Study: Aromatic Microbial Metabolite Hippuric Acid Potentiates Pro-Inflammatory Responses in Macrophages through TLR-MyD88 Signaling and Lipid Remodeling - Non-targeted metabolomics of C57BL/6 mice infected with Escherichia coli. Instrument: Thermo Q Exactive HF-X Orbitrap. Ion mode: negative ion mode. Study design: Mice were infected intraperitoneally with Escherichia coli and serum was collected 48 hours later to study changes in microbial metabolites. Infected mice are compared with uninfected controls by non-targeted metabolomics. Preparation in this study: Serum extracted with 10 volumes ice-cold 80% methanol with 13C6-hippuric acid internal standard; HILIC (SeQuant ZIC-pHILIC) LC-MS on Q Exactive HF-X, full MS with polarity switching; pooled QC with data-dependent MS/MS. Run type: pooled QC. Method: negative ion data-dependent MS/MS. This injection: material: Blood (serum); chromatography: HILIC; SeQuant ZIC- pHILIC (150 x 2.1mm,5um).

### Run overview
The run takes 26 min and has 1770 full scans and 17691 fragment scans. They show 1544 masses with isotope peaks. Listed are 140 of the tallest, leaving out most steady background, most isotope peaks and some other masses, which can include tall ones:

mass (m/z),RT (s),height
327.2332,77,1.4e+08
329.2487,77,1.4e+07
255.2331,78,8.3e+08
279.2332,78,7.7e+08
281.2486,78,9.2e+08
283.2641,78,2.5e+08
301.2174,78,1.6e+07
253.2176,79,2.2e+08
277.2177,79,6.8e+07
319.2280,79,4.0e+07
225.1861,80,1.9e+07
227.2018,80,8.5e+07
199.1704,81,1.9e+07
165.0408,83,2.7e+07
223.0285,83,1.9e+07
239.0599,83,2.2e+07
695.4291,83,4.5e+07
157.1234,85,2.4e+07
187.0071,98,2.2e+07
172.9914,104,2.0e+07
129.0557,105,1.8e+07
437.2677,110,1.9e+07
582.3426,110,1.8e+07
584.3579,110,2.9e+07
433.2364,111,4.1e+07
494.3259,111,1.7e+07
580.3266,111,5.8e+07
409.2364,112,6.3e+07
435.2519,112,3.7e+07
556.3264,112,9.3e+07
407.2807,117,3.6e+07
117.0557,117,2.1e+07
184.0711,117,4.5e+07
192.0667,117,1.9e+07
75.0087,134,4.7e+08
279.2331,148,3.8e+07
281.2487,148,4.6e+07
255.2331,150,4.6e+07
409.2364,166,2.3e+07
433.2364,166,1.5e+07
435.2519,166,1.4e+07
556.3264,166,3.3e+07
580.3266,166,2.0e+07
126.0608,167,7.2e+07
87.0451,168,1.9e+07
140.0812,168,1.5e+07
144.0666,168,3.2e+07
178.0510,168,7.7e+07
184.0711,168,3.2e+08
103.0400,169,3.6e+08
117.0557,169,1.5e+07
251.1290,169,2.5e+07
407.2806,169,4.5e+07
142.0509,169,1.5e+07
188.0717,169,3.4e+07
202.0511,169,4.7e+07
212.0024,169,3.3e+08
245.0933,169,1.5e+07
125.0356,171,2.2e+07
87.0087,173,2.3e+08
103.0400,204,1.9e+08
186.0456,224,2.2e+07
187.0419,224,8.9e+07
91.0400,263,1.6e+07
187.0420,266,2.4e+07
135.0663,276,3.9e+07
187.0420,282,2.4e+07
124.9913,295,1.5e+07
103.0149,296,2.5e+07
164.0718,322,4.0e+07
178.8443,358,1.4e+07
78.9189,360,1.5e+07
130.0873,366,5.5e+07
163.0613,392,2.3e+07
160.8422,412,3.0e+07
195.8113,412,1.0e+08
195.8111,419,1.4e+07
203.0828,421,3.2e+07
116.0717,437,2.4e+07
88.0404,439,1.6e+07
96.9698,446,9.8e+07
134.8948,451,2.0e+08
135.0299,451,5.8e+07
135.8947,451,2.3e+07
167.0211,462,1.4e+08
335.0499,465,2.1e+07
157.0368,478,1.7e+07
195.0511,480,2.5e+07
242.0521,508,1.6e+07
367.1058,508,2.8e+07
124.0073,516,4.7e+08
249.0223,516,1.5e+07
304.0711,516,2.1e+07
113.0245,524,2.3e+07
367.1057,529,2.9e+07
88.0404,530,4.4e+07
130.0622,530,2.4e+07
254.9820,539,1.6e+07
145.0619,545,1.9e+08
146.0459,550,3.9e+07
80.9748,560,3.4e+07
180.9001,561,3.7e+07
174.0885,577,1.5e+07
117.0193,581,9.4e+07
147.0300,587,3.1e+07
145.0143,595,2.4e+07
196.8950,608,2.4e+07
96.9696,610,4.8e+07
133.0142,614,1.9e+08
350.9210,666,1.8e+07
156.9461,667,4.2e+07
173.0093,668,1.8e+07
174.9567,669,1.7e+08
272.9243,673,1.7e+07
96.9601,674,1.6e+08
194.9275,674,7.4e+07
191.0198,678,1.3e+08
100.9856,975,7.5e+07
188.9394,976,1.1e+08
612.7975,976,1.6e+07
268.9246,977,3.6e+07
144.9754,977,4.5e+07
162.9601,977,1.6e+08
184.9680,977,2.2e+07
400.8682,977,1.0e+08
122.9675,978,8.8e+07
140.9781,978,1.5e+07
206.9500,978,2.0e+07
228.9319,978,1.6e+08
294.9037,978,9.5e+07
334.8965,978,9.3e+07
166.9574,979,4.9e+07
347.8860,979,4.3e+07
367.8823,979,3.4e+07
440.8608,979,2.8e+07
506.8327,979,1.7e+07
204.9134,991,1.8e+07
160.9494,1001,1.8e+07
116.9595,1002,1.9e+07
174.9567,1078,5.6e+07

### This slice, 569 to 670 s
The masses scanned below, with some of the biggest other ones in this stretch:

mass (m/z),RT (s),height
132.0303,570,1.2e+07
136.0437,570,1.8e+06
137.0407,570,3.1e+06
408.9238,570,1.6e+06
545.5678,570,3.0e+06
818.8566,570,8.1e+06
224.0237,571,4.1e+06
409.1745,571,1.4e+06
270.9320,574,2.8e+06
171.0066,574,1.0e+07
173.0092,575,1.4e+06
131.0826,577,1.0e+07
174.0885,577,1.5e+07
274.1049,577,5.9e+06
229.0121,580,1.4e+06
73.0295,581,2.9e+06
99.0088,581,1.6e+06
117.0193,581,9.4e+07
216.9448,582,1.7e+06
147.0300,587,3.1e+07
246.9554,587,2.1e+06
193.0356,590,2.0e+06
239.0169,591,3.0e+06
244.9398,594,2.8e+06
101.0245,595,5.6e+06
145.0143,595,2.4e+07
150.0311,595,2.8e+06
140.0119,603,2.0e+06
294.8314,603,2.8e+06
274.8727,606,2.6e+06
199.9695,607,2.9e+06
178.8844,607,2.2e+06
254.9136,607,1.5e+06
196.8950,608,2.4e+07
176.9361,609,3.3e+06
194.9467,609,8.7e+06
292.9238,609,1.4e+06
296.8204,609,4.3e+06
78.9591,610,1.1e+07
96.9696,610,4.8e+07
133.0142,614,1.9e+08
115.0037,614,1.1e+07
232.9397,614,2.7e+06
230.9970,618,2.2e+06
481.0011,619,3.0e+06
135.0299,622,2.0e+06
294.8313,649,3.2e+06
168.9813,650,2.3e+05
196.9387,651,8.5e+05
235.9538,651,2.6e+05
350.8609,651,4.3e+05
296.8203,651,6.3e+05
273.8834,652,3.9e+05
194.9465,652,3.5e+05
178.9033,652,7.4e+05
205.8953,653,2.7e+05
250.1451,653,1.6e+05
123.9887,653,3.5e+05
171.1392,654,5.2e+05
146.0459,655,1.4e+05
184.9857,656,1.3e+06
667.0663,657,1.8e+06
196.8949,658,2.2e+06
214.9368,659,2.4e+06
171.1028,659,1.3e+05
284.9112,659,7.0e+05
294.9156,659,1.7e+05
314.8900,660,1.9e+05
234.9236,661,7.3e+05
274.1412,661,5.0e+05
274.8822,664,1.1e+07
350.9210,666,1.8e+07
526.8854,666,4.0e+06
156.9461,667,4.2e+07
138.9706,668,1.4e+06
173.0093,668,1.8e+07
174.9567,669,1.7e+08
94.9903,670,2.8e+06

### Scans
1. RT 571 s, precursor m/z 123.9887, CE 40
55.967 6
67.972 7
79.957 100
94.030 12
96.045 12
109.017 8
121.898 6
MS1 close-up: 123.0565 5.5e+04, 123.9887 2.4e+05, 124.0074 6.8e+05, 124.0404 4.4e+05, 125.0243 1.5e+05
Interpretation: No confident formula. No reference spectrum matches. The spectrum may be mixed.

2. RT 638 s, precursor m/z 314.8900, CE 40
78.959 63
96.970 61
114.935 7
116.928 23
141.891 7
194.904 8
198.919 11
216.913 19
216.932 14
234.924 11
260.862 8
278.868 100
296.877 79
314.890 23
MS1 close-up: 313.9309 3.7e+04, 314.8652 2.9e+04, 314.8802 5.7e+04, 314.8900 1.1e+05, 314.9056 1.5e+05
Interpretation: Reads as inorganic or metal-containing ion. (p = 0.80) The spectrum may be mixed.

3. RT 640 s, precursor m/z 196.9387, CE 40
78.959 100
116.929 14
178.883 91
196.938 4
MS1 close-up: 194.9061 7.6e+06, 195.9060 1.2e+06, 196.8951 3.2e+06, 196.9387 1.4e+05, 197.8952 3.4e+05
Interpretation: Likely Medronic acid, O=P(O)(O)CP(=O)(O)O (CH6O6P2, [M+Na-2H]-). (p = 0.76) Class: Organic phosphonic acids and derivatives. Another ion of the same compound would help confirm this. The spectrum may be mixed.
Annotated peaks: 78.959 O3P- metaphosphate; 196.938 CH4NaO6P2- (precursor)

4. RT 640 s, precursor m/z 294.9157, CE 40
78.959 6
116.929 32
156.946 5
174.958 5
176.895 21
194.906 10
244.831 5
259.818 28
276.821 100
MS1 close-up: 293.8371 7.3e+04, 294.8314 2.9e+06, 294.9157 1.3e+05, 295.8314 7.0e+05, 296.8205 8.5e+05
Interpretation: Reads as inorganic or metal-containing ion. (p = 0.80) The spectrum may be mixed.

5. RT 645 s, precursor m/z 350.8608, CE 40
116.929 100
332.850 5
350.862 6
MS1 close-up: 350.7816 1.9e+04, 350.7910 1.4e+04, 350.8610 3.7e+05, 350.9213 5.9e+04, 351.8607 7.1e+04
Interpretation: Reads as inorganic or metal-containing ion. (p = 0.80)

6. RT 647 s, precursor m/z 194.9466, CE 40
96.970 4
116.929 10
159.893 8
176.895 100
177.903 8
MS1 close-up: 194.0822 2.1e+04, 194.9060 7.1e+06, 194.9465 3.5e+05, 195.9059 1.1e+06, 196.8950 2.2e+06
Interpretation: Reads as inorganic or metal-containing ion. (p = 0.80) The spectrum may be mixed.

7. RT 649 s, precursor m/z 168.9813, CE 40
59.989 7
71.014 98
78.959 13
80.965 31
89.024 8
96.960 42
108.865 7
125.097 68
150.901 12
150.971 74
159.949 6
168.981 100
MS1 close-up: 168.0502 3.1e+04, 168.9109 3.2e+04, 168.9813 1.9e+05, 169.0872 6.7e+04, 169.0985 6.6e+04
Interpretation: Ion C3H5O6S-, likely [M-H]- of C3H6O6S; structure open. (p = 0.80) The spectrum may be mixed.
Annotated peaks: 71.014 C3H3O2- (H2O4S lost); 80.965 HO3S- (C3H4O3 lost); 89.024 C3H5O3- (SO3 lost); 96.960 HO4S- (C3H4O2 lost); 150.971 C3H3O5S- (H2O lost); 168.981 C3H5O6S- (precursor)
Structure candidates for C3H6O6S [M-H]-, most likely first: (1-hydroxy-3-oxopropan-2-yl) hydrogen sulfate, O=CC(CO)OS(=O)(=O)O, p=0.17; 3-sulfolactic acid, O=C(O)C(O)CS(=O)(=O)O, p=0.15; 2,3-dihydroxy-1-oxopropane-1-sulfonic acid, O=C(C(O)CO)S(=O)(=O)O, p=0.03; not listed, p=0.65

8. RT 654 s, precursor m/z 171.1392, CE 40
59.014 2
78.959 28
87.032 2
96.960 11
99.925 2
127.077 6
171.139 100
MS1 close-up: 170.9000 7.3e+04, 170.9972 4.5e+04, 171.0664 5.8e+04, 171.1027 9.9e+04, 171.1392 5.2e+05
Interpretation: Ion C10H19O2-, likely [M-H]- of C10H20O2; structure open.

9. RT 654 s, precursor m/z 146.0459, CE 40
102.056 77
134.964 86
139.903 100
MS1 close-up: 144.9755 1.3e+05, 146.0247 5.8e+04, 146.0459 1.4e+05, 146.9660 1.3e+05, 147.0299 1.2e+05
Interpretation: Ion formula C5H8NO4-; adduct and structure open.

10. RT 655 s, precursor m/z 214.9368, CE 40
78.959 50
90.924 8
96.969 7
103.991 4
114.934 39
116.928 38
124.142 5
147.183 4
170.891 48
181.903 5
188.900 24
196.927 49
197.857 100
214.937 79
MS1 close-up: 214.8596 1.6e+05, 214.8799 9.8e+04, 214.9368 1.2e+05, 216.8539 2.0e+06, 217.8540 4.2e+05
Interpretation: Reads as inorganic or metal-containing ion. (p = 0.80) The spectrum may be mixed.

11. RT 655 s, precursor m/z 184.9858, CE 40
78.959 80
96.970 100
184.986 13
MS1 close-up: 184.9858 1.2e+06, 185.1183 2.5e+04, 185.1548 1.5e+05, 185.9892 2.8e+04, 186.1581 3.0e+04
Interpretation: [M-H]- of C3H7O7P; best candidate, uncertain: 3-phosphoglyceric acid, O=C(O)C(O)COP(=O)(O)O. (p = 0.59).
Annotated peaks: 78.959 O3P-; 96.970 H2O4P- (C3H4O3 lost); 184.986 C3H6O7P- (precursor)
Structure candidates for C3H7O7P [M-H]-, most likely first: 3-phosphoglyceric acid, O=C(O)C(O)COP(=O)(O)O, p=0.59; 2-phosphoglyceric acid, O=C(O)C(CO)OP(=O)(O)O, p=0.22; phosphono 2,3-dihydroxypropanoate, O=C(OP(=O)(O)O)C(O)CO, p=0.03; not listed, p=0.16

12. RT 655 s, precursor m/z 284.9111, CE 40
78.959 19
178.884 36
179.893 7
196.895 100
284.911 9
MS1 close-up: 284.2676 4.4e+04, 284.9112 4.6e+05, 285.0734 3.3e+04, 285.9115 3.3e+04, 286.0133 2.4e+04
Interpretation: Reads as inorganic or metal-containing ion. (p = 0.80)

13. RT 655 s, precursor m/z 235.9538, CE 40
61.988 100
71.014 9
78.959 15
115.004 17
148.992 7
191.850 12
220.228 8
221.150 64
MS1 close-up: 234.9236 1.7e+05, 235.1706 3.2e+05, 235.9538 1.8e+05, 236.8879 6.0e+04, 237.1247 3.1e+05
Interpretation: No confident formula. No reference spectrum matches.

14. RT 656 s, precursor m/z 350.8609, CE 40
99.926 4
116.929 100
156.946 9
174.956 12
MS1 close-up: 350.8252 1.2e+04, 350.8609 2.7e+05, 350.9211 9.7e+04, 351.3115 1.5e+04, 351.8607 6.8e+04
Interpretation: Reads as inorganic or metal-containing ion. (p = 0.80)

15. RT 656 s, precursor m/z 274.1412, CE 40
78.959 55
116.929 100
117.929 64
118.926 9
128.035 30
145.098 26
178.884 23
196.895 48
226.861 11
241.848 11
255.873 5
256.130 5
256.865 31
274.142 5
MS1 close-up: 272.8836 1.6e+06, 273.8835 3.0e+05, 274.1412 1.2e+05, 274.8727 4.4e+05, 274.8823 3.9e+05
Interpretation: Best ion formula, uncertain: C11H20N3O5-. The call may need more than this one scan. Much of the strong signal is not assigned to this ion. The spectrum may be mixed.

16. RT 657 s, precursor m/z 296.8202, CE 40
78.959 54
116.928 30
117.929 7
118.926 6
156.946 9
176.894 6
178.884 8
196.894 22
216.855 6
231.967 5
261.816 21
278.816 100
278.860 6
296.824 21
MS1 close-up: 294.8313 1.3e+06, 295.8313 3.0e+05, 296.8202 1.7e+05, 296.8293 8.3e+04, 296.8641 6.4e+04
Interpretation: Reads as inorganic or metal-containing ion. (p = 0.80) The spectrum may be mixed.

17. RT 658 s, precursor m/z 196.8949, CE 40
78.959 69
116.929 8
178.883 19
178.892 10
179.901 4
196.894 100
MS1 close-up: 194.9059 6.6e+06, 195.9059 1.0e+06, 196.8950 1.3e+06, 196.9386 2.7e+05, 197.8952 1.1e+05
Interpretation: Reads as inorganic or metal-containing ion. (p = 0.80)

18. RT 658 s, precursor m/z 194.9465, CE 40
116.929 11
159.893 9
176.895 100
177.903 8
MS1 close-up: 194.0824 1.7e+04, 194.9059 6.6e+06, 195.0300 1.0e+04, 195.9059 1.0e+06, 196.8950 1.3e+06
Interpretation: Reads as inorganic or metal-containing ion. (p = 0.80) The spectrum may be mixed.

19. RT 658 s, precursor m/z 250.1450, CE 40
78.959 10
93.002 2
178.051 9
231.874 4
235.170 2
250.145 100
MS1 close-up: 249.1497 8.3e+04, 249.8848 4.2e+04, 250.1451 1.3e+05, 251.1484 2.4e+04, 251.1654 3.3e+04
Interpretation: Best ion formula, uncertain: C14H20NO3-.

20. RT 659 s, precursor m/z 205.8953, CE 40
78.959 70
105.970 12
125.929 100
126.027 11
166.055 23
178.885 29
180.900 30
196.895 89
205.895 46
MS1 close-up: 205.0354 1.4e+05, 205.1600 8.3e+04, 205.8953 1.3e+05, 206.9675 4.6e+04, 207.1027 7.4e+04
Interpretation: Reads as inorganic or metal-containing ion. (p = 0.80)

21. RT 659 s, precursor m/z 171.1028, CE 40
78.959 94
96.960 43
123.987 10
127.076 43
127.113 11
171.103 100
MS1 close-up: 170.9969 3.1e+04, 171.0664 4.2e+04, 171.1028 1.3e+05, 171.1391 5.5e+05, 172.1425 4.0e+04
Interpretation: Best ion formula, uncertain: C9H15O3-. The call may need more than this one scan. The spectrum may be mixed.

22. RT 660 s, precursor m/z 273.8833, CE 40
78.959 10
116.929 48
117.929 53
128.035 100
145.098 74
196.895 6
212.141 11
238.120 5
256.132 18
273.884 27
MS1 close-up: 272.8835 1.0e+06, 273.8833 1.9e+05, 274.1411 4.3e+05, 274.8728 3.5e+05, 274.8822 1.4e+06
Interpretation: No confident formula. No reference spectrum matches. The spectrum may be mixed.

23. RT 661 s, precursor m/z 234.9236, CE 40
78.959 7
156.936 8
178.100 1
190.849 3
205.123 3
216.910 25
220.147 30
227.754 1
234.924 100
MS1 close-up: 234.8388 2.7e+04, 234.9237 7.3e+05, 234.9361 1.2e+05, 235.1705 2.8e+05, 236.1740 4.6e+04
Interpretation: Reads as inorganic or metal-containing ion. A better scan would help confirm this. (p = 0.78)

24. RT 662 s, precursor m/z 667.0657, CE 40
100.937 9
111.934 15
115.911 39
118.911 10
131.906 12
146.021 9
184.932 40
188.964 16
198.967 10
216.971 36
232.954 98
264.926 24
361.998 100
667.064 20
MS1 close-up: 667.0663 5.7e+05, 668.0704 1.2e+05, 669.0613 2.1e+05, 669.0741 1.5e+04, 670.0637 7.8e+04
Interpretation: Reads as inorganic or metal-containing ion. (p = 0.80)

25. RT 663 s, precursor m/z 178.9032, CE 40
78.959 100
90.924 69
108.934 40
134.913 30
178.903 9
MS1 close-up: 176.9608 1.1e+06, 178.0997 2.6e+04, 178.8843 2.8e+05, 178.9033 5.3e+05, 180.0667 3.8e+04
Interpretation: Reads as inorganic or metal-containing ion. (p = 0.80)

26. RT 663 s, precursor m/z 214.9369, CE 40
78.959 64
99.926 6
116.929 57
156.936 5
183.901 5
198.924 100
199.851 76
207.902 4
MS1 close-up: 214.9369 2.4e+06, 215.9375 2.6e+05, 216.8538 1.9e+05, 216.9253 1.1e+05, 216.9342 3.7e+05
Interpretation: Reads as inorganic or metal-containing ion. (p = 0.80)

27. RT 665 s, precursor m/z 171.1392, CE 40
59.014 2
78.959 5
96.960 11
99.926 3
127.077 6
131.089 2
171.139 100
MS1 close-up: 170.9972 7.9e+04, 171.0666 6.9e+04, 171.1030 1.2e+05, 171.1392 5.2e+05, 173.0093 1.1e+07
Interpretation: Ion formula C10H19O2-; adduct and structure open. A better scan would help confirm this.

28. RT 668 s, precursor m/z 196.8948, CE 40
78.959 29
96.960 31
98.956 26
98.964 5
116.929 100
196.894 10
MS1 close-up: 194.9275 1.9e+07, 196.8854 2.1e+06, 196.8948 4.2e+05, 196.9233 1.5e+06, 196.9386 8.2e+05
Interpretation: Reads as inorganic or metal-containing ion. (p = 0.80) The spectrum may be mixed.

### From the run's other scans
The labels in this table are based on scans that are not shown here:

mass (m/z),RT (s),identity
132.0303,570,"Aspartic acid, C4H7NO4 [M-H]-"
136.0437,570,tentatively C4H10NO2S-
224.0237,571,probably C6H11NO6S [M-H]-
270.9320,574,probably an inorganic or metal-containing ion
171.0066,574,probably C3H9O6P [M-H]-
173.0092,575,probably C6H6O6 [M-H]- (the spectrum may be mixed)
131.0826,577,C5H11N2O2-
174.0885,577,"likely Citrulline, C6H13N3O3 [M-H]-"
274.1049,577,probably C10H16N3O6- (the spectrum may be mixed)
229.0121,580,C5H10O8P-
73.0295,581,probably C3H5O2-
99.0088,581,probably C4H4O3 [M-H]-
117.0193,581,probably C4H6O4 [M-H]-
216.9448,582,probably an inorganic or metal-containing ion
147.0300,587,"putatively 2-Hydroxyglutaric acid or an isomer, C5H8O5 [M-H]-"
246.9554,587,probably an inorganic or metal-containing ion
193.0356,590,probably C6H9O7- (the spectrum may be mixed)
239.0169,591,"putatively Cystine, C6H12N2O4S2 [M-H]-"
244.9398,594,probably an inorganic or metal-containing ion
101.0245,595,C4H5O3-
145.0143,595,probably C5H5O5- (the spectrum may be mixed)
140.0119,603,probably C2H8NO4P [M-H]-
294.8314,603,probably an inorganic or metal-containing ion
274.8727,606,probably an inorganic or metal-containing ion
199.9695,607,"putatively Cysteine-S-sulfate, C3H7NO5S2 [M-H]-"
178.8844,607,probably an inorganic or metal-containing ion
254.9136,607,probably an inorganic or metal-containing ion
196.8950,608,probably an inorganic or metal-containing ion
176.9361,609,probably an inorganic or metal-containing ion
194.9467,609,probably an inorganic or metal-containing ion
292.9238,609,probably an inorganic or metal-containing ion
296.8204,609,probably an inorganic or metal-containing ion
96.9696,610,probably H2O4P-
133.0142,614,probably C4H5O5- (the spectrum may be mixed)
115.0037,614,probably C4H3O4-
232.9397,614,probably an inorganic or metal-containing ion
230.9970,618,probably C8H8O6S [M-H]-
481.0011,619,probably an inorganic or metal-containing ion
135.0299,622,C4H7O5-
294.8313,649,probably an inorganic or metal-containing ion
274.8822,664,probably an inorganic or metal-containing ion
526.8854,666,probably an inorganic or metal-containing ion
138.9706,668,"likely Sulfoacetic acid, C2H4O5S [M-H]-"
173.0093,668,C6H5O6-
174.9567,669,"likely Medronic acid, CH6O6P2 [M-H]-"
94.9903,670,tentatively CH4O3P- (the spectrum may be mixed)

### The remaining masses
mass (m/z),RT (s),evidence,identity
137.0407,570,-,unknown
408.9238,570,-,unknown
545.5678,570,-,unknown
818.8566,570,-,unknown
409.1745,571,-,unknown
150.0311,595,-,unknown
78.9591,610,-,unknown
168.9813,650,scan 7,probably C3H6O6S [M-H]- (the spectrum may be mixed)
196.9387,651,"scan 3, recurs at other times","likely Medronic acid, CH6O6P2 [M+Na-2H]- (the spectrum may be mixed) (perhaps background, or a peak's tail)"
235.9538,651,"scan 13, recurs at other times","unknown (perhaps background, or a peak's tail)"
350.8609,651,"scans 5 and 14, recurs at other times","probably an inorganic or metal-containing ion (perhaps background, or a peak's tail)"
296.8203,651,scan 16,probably an inorganic or metal-containing ion
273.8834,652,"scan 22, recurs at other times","unknown (perhaps background, or a peak's tail)"
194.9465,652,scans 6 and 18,probably an inorganic or metal-containing ion
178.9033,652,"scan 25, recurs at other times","probably an inorganic or metal-containing ion (perhaps background, or a peak's tail)"
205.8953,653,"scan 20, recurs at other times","probably an inorganic or metal-containing ion (perhaps background, or a peak's tail)"
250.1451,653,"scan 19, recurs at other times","tentatively C14H20NO3- (perhaps background, or a peak's tail)"
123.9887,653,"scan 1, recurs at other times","unknown (perhaps background, or a peak's tail)"
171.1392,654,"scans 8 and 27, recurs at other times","probably C10H20O2 [M-H]- (perhaps background, or a peak's tail)"
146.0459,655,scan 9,probably C5H8NO4-
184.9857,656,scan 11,"tentatively 3-phosphoglyceric acid, C3H7O7P [M-H]-"
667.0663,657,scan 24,probably an inorganic or metal-containing ion
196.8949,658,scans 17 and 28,probably an inorganic or metal-containing ion
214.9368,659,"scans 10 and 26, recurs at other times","probably an inorganic or metal-containing ion (perhaps background, or a peak's tail)"
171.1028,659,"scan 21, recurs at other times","tentatively C9H15O3- (the spectrum may be mixed) (perhaps background, or a peak's tail)"
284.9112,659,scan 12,probably an inorganic or metal-containing ion
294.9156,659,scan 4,probably an inorganic or metal-containing ion
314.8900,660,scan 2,probably an inorganic or metal-containing ion
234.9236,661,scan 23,probably an inorganic or metal-containing ion
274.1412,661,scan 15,tentatively C11H20N3O5- (the spectrum may be mixed)
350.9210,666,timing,probably [2M-H]- of the molecule that gives 174.9567 (likely Medronic acid)
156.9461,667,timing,probably [M-H-H2O]- of the molecule that gives 174.9567 (likely Medronic acid)

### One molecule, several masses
- At 669 s, 3 masses probably come from one molecule, likely Medronic acid (CH6O6P2): 174.9567 [M-H]-, 156.9461 [M-H-H2O]- and 350.9210 [2M-H]-.